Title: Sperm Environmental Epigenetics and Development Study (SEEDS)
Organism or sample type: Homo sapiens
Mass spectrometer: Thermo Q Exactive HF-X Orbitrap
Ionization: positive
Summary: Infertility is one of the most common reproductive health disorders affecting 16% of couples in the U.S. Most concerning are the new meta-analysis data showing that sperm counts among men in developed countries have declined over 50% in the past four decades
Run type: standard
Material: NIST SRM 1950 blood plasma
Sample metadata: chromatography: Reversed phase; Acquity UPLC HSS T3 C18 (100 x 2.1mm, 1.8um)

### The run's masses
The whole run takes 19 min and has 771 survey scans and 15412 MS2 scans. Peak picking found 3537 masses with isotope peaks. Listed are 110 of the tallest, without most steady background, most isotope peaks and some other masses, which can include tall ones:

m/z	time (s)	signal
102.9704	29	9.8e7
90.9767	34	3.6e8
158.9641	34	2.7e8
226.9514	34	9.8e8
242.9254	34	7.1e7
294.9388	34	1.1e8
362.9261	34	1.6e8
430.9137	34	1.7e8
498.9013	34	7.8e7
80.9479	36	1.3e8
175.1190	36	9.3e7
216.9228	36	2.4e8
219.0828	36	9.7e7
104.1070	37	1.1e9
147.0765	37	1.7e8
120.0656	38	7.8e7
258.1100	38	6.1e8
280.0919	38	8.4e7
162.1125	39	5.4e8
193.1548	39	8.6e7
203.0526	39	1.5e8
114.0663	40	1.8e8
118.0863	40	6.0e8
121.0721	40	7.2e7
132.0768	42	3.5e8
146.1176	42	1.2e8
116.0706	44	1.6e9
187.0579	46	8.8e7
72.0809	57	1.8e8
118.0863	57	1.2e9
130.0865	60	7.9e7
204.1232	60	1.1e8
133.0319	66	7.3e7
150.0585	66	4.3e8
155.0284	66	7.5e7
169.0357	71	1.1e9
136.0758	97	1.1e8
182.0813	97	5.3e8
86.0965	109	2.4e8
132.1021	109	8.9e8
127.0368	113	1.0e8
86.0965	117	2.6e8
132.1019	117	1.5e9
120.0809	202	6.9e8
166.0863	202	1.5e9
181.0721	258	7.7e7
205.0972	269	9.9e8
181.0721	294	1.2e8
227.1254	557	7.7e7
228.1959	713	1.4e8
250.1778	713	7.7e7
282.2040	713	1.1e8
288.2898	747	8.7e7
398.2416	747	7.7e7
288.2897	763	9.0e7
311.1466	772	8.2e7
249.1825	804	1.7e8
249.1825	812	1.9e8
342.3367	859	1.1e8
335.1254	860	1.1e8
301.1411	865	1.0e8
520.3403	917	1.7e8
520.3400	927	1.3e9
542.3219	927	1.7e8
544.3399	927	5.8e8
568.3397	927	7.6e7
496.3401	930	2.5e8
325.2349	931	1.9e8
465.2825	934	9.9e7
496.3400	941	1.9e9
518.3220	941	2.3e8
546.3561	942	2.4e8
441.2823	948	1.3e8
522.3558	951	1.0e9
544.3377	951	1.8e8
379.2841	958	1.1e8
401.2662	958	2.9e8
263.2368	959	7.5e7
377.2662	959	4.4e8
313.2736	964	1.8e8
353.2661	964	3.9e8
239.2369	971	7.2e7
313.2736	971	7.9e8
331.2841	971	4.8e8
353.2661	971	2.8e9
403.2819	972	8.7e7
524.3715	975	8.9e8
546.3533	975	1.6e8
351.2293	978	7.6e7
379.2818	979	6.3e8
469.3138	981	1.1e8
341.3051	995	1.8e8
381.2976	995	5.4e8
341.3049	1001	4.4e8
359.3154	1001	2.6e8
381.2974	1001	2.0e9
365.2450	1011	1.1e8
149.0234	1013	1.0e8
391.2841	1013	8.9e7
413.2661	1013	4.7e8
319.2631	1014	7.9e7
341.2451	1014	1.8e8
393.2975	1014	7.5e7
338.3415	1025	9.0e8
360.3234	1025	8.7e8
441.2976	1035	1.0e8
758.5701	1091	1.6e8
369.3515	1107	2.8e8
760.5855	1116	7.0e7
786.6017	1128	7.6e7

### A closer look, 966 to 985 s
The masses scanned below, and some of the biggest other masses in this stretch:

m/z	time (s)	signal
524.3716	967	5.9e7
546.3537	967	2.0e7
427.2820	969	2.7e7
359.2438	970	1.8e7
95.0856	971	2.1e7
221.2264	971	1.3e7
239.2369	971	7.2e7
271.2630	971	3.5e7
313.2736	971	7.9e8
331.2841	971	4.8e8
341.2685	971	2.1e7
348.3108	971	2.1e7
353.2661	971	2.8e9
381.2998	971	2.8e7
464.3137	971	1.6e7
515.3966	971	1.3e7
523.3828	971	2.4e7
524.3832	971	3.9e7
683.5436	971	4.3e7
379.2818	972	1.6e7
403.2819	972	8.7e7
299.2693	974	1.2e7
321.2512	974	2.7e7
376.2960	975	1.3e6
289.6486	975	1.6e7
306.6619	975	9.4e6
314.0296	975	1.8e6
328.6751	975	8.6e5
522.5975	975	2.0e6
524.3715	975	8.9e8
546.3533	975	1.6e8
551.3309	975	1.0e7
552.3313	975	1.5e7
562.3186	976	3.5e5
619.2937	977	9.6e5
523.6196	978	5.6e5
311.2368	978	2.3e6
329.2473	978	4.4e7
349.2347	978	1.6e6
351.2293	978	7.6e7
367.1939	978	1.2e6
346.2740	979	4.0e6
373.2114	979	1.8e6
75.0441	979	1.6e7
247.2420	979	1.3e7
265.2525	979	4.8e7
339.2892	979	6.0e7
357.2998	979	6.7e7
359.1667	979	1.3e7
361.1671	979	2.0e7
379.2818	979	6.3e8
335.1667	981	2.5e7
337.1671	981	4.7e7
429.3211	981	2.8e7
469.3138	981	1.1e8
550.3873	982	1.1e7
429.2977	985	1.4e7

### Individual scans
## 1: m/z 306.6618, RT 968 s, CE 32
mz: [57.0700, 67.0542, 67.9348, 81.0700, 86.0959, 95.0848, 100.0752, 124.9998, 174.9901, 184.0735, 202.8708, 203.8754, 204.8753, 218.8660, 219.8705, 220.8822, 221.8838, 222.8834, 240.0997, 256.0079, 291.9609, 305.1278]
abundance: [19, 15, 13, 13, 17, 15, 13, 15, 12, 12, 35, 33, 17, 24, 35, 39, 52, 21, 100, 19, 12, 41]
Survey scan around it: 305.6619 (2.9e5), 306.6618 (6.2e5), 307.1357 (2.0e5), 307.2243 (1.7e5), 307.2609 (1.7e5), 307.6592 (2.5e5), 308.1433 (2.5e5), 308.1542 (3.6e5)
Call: Small ions: 81.0700 C6H9+, 67.0542 C5H7+, 57.0700 C4H9+. The spectrum may be mixed.

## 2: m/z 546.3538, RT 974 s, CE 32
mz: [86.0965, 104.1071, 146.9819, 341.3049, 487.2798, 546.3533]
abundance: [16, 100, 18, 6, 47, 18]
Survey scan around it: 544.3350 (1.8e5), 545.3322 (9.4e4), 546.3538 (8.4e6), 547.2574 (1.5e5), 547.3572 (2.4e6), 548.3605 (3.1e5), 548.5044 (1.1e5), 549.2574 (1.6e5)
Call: LPC 18:0, C26H54NO7P, [M+Na]+ (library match).
Peaks: 86.0965 = C5H12N+; 104.1071 = C5H14NO+; 146.9819 = C2H5NaO4P+; 341.3049 = C21H41O3+; 487.2798 = C23H45NaO7P+ (C3H9N lost); 546.3533 = C26H54NNaO7P+ (precursor)

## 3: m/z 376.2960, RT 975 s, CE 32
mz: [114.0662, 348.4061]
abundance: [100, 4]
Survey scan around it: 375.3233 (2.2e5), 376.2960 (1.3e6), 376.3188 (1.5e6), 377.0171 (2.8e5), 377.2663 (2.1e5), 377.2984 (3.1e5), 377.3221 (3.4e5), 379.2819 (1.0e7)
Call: Best ion formula, uncertain: C22H38N3O2+. The spectrum may be mixed.
Peaks: 114.0662 = C4H8N3O+
Possible structures for C22H34N2O2 [M+NH4]+ (probability): Ipenoxazone, CC(C)CC1C(c2ccccc2)OC(=O)N1CCCN1CCCCCC1: 0.23; other: 0.77

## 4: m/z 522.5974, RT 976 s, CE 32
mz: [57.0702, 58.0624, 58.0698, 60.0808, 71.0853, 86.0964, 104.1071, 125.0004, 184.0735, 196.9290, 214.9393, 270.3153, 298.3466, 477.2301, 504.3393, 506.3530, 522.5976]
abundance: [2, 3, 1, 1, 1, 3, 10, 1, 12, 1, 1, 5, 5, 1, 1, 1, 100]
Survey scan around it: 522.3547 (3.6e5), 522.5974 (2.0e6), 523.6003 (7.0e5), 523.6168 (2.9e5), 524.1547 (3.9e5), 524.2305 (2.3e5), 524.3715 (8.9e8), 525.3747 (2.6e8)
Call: Small ions: 104.1071 C5H14NO+, 86.0964 C5H12N+, 71.0853 C5H11+, 60.0808 C3H10N+, 57.0702 C4H9+.

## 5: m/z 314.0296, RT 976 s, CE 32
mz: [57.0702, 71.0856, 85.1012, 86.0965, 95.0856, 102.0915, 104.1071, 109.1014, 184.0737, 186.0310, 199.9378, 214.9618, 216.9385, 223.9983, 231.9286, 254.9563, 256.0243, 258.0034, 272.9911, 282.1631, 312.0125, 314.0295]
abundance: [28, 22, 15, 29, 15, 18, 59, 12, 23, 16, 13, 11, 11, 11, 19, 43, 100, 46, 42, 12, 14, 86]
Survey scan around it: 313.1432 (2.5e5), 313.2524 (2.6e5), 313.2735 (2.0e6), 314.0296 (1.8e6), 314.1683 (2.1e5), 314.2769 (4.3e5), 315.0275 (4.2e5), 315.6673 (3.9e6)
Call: Losses from the precursor: C3H9N to 254.9563. Small ions: 109.1014 C8H13+, 104.1071 C5H14NO+, 102.0915 C5H12NO+, 95.0856 C7H11+, 86.0965 C5H12N+, 85.1012 C6H13+, 71.0856 C5H11+, 57.0702 C4H9+.

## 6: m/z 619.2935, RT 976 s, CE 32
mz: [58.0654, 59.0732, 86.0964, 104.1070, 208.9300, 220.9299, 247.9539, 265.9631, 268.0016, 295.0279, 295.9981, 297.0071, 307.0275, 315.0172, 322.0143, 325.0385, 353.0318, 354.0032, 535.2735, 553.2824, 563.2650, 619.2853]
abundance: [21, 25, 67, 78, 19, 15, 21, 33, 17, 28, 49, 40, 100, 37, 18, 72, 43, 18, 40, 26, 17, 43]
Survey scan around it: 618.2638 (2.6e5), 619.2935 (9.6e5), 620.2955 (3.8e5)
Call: Small ions: 104.1070 C5H14NO+, 86.0964 C5H12N+, 58.0654 C3H8N+.

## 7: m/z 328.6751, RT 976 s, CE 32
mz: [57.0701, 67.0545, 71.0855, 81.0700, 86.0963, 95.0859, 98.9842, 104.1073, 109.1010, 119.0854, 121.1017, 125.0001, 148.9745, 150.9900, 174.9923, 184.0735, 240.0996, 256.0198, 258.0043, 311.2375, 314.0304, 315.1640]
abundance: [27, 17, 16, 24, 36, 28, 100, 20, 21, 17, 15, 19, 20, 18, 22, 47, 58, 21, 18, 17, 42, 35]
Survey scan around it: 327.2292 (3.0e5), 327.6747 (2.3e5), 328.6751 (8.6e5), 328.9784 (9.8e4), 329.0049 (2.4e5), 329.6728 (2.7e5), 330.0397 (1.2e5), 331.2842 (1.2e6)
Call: Small ions: 121.1017 C9H13+, 119.0854 C9H11+, 109.1010 C8H13+, 104.1073 C5H14NO+, 95.0859 C7H11+, 86.0963 C5H12N+, 81.0700 C6H9+, 71.0855 C5H11+, 67.0545 C5H7+, 57.0701 C4H9+.

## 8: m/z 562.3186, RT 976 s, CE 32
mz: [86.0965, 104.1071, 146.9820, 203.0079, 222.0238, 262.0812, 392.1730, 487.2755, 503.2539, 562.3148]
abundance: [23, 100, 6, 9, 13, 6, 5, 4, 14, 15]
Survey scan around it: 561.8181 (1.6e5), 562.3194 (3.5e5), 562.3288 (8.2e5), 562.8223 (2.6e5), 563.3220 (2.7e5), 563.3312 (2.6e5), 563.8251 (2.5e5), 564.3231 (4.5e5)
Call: Small ions: 104.1071 C5H14NO+, 86.0965 C5H12N+. The spectrum may be mixed.

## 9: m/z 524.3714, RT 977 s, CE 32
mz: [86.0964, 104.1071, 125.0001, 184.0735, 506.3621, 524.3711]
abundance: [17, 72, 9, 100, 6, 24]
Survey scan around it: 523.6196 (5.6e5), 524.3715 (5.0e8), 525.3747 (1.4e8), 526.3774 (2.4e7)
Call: Appears at about the same time as scan 2, and the two masses fit one molecule, C26H54NO7P, as [M+Na]+ there and [M+H]+ here. Fragments are those of a lysophosphatidylcholine. Mass fits LPC 18:0, C26H54NO7P, as [M+H]+.
Peaks: 86.0964 = C5H12N+; 104.1071 = C5H14NO+; 125.0001 = C2H6O4P+; 184.0735 = C5H15NO4P+; 506.3621 = C26H53NO6P+ (H2O lost); 524.3711 = C26H55NO7P+ (precursor)

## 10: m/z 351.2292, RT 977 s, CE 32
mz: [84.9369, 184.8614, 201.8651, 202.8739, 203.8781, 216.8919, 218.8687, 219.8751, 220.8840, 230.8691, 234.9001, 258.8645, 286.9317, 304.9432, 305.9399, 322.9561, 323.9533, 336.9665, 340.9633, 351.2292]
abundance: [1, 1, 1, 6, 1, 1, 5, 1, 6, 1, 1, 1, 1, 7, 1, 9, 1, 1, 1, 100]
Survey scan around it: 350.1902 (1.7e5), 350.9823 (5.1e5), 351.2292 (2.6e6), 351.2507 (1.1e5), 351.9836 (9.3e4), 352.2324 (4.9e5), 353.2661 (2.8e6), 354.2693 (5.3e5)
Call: The ion is C22H32NaO2+. This ion alone may not settle the call.

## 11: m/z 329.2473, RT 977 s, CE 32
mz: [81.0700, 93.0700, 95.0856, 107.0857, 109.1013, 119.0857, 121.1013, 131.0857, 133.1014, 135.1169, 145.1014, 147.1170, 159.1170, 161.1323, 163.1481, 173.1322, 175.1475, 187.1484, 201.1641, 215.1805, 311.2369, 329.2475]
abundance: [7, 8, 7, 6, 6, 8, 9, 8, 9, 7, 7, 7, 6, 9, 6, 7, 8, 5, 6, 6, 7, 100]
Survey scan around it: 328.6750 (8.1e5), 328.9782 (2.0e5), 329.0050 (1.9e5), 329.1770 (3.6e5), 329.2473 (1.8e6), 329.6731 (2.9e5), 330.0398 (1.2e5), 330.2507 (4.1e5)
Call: The ion is C22H33O2+. Class: Fatty Acyls.
Peaks: 81.0700 = C6H9+; 93.0700 = C7H9+; 95.0856 = C7H11+; 107.0857 = C8H11+; 109.1013 = C8H13+; 119.0857 = C9H11+; 121.1013 = C9H13+; 131.0857 = C10H11+ (C12H22O2 lost); 133.1014 = C10H13+ (C12H20O2 lost); 135.1169 = C10H15+ (C12H18O2 lost); 145.1014 = C11H13+ (C11H20O2 lost); 147.1170 = C11H15+ (C11H18O2 lost); 159.1170 = C12H15+ (C10H18O2 lost); 161.1323 = C12H17+ (C10H16O2 lost); 163.1481 = C12H19+ (C10H14O2 lost); 173.1322 = C13H17+ (C9H16O2 lost); 175.1475 = C13H19+ (C9H14O2 lost); 187.1484 = C14H19+ (C8H14O2 lost); 201.1641 = C15H21+ (C7H12O2 lost); 215.1805 = C16H23+ (C6H10O2 lost); 311.2369 = C22H31O+ (H2O lost); 329.2475 = C22H33O2+ (precursor)

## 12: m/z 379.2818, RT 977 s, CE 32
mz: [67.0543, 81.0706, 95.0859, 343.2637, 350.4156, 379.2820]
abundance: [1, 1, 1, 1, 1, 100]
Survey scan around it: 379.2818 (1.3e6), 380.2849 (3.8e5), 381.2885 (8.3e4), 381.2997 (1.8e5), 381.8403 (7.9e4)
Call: Best ion formula, uncertain: C21H40NaO4+.
Peaks: 67.0543 = C5H7+; 81.0706 = C6H9+; 95.0859 = C7H11+; 379.2820 = C21H40NaO4+ (precursor)

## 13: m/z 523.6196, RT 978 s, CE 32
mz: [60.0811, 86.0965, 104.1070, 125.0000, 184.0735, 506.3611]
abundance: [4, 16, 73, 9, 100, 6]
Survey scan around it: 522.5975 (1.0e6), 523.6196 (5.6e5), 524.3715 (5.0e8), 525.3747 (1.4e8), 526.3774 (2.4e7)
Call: Small ions: 104.1070 C5H14NO+, 86.0965 C5H12N+. The spectrum may be mixed.

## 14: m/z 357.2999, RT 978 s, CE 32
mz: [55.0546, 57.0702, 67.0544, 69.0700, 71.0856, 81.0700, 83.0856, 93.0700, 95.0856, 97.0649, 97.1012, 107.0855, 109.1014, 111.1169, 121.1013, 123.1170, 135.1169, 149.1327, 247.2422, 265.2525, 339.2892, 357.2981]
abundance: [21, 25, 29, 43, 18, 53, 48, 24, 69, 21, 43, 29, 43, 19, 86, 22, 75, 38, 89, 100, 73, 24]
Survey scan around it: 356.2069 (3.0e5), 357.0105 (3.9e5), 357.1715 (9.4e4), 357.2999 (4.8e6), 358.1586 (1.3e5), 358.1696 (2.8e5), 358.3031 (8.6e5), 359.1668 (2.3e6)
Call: C21H40O4, seen as [M+H]+: MG 18:1.
Peaks: 55.0546 = C4H7+; 57.0702 = C4H9+; 67.0544 = C5H7+; 69.0700 = C5H9+; 71.0856 = C5H11+; 81.0700 = C6H9+; 83.0856 = C6H11+; 93.0700 = C7H9+; 95.0856 = C7H11+; 97.0649 = C6H9O+; 97.1012 = C7H13+; 107.0855 = C8H11+; 109.1014 = C8H13+; 111.1169 = C8H15+; 121.1013 = C9H13+; 123.1170 = C9H15+; 135.1169 = C10H15+; 149.1327 = C11H17+; 247.2422 = C18H31+; 265.2525 = C18H33O+ (C3H8O3 lost); 339.2892 = C21H39O3+ (H2O lost); 357.2981 = C21H41O4+ (precursor)

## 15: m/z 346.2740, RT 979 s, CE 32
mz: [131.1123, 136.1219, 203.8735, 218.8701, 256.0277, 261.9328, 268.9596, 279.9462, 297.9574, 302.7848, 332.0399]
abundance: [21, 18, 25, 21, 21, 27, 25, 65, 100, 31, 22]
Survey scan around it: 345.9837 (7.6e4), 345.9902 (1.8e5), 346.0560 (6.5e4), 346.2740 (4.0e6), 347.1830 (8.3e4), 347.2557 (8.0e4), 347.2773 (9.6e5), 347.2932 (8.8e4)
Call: Best ion formula, uncertain: C22H36NO2+. This scan alone may not settle the call. Much of the strong signal is not assigned to this ion.

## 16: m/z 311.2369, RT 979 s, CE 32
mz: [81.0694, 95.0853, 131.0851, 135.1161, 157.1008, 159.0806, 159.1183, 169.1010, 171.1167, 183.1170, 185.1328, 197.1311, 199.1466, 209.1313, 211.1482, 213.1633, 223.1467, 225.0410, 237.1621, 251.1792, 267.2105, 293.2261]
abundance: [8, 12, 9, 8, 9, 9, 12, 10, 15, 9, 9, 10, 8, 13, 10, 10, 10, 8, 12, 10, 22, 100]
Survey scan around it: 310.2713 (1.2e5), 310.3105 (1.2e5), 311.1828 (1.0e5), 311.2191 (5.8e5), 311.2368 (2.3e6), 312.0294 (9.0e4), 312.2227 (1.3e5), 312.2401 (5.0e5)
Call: Appears at about the same time as scan 11, and together they fit one molecule, C22H32O2, as [M+H]+ there and [M+H-H2O]+ here. The ion is then C22H31O+.
Peaks: 81.0694 = C6H9+; 95.0853 = C7H11+; 131.0851 = C10H11+ (C12H20O lost); 135.1161 = C10H15+ (C12H16O lost); 157.1008 = C12H13+ (C10H18O lost); 159.0806 = C11H11O+ (C11H20 lost); 169.1010 = C13H13+ (C9H18O lost); 171.1167 = C13H15+ (C9H16O lost); 183.1170 = C14H15+ (C8H16O lost); 185.1328 = C14H17+ (C8H14O lost); 211.1482 = C16H19+ (C6H12O lost); 213.1633 = C16H21+ (C6H10O lost); 251.1792 = C19H23+ (C3H8O lost); 267.2105 = C20H27+ (C2H4O lost); 293.2261 = C22H29+ (H2O lost)

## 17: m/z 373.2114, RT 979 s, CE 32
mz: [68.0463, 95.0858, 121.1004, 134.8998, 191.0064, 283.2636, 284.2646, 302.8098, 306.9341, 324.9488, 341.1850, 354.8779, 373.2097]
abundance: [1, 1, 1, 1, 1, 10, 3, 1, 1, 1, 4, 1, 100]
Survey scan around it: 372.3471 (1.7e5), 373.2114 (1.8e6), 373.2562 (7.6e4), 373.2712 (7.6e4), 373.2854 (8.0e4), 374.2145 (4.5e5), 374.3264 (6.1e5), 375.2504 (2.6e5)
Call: Losses from the precursor: CH4O to 341.1850. Small ions: 95.0858 C7H11+.

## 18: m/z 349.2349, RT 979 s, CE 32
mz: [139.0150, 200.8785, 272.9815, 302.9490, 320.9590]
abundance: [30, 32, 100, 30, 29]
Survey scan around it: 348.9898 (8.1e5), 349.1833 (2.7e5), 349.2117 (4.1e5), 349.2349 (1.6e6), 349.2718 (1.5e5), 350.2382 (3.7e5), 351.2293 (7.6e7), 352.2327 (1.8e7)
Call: Best ion formula, uncertain: C19H34NaO4+. This ion alone may not settle the call. The spectrum may be mixed.

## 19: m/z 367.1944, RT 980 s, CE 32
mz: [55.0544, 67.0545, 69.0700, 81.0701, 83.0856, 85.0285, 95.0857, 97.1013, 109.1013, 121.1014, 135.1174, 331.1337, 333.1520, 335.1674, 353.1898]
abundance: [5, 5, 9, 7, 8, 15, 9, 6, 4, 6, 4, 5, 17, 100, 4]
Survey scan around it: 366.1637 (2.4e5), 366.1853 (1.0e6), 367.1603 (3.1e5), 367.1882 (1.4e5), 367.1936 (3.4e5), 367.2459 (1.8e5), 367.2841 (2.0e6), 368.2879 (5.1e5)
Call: Losses from the precursor: CH4O to 335.1674. Small ions: 121.1014 C9H13+, 97.1013 C7H13+, 95.0857 C7H11+, 85.0285 C4H5O2+, 83.0856 C6H11+, 81.0701 C6H9+, 69.0700 C5H9+. Formula candidates: C20H31O4S+ 0.19. The spectrum may be mixed.

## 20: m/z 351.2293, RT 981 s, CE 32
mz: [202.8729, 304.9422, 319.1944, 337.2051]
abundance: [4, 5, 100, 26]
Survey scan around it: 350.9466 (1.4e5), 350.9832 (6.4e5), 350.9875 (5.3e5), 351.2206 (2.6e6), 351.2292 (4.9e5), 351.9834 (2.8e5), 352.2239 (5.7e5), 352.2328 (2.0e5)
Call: Elutes with scan 11, and the two masses fit one molecule, C22H32O2, as [M+H]+ there and [M+Na]+ here. The ion is then C22H32NaO2+.

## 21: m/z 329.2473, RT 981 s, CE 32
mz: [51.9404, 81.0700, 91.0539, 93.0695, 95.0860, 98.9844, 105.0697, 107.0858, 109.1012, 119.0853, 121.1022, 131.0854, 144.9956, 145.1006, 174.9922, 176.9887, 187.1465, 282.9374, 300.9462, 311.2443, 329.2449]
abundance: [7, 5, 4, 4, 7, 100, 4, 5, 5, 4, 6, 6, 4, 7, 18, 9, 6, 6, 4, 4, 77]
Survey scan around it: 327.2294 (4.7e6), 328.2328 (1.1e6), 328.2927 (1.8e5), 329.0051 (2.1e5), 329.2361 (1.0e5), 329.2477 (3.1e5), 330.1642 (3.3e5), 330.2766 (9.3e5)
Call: Small ions: 131.0854 C10H11+, 107.0858 C8H11+, 95.0860 C7H11+, 81.0700 C6H9+. The spectrum may be mixed.

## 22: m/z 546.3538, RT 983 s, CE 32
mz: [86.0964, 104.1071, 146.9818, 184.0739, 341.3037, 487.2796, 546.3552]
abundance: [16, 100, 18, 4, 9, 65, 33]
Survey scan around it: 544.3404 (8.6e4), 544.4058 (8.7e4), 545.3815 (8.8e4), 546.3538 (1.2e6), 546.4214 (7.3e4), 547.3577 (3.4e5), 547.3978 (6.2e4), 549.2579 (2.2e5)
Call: C26H54NNaO7P+; most likely C26H54NO7P as [M+Na]+. No structure assigned.
Peaks: 86.0964 = C5H12N+; 104.1071 = C5H14NO+; 146.9818 = C2H5NaO4P+; 487.2796 = C23H45NaO7P+ (C3H9N lost); 546.3552 = C26H54NNaO7P+ (precursor)

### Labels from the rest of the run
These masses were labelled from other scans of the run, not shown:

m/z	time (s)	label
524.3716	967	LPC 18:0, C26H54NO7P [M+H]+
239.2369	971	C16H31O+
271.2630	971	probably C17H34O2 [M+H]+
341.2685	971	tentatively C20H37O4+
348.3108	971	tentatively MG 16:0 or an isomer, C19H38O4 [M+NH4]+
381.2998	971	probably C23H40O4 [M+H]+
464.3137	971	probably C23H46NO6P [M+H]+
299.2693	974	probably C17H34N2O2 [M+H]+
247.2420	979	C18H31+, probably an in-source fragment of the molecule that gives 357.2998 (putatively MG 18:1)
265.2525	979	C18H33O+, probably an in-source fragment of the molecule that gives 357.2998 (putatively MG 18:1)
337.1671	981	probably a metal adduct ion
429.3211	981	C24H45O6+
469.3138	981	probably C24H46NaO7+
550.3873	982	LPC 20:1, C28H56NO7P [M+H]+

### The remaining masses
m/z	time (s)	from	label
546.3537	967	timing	probably [M+Na]+ of the molecule that gives 524.3716 (LPC 18:0)
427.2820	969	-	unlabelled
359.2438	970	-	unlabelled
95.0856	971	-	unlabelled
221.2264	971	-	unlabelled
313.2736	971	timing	probably [M+H-H2O]+ of the molecule that gives 348.3108 (tentatively MG 16:0 or an isomer)
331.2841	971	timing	probably [M+H]+ of the molecule that gives 348.3108 (tentatively MG 16:0 or an isomer)
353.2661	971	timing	probably [M+Na]+ of the molecule that gives 348.3108 (tentatively MG 16:0 or an isomer)
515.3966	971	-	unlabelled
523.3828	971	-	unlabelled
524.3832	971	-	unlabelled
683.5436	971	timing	probably [2M+Na]+ of the molecule that gives 348.3108 (tentatively MG 16:0 or an isomer)
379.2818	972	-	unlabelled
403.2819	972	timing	probably [M+Na]+ of the molecule that gives 381.2998 (C23H40O4)
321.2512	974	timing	probably [M+Na]+ of the molecule that gives 299.2693 (C17H34N2O2)
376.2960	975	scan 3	tentatively C22H38N3O2+ (the spectrum may be mixed)
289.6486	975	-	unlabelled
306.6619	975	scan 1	unlabelled
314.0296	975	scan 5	unlabelled
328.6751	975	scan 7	unlabelled
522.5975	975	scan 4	unlabelled
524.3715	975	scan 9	LPC 18:0, C26H54NO7P [M+H]+
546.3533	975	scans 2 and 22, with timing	probably [M+Na]+ of the molecule that gives 524.3715 (LPC 18:0)
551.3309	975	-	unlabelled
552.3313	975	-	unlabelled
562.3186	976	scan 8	unlabelled
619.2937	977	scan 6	unlabelled
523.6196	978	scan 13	unlabelled
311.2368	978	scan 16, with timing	probably [M+H-H2O]+ of the molecule that gives 329.2473 (C22H32O2)
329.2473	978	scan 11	C22H33O2+, which with 351.2293 and 311.2368 fits [M+H]+ of C22H32O2
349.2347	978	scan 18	tentatively C19H34NaO4+ (the spectrum may be mixed)
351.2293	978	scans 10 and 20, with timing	probably [M+Na]+ of the molecule that gives 329.2473 (C22H32O2)
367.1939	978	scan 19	unlabelled
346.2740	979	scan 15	tentatively C22H36NO2+ (the spectrum may be mixed)
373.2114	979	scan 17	unlabelled
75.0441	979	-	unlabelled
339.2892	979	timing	probably [M+H-H2O]+ of the molecule that gives 357.2998 (putatively MG 18:1)
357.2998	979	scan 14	putatively MG 18:1, C21H40O4 [M+H]+
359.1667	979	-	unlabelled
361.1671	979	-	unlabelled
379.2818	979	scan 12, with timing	probably [M+Na]+ of the molecule that gives 357.2998 (putatively MG 18:1)
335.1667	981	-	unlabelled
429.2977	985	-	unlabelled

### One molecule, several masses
- At 967 s, 2 masses probably come from one molecule, LPC 18:0 (C26H54NO7P): 524.3716 [M+H]+ and 546.3537 [M+Na]+.
- At 971 s, 5 masses probably come from one molecule, tentatively MG 16:0 or an isomer (C19H38O4): 348.3108 [M+NH4]+, 331.2841 [M+H]+, 353.2661 [M+Na]+, 313.2736 [M+H-H2O]+ and 683.5436 [2M+Na]+.
- At 971 s, 2 masses probably come from one molecule, C23H40O4: 381.2998 [M+H]+ and 403.2819 [M+Na]+.
- At 974 s, 2 masses probably come from one molecule, C17H34N2O2: 299.2693 [M+H]+ and 321.2512 [M+Na]+.
- At 975 s, 2 masses probably come from one molecule, LPC 18:0 (C26H54NO7P): 524.3715 [M+H]+ and 546.3533 [M+Na]+.
- At 978 s, 3 masses probably come from one molecule, C22H32O2: 329.2473 [M+H]+, 351.2293 [M+Na]+ and 311.2368 [M+H-H2O]+.
- At 979 s, 5 masses probably come from one molecule, putatively MG 18:1 (C21H40O4): 357.2998 [M+H]+, 379.2818 [M+Na]+, 339.2892 [M+H-H2O]+, 247.2420 fragment and 265.2525 fragment.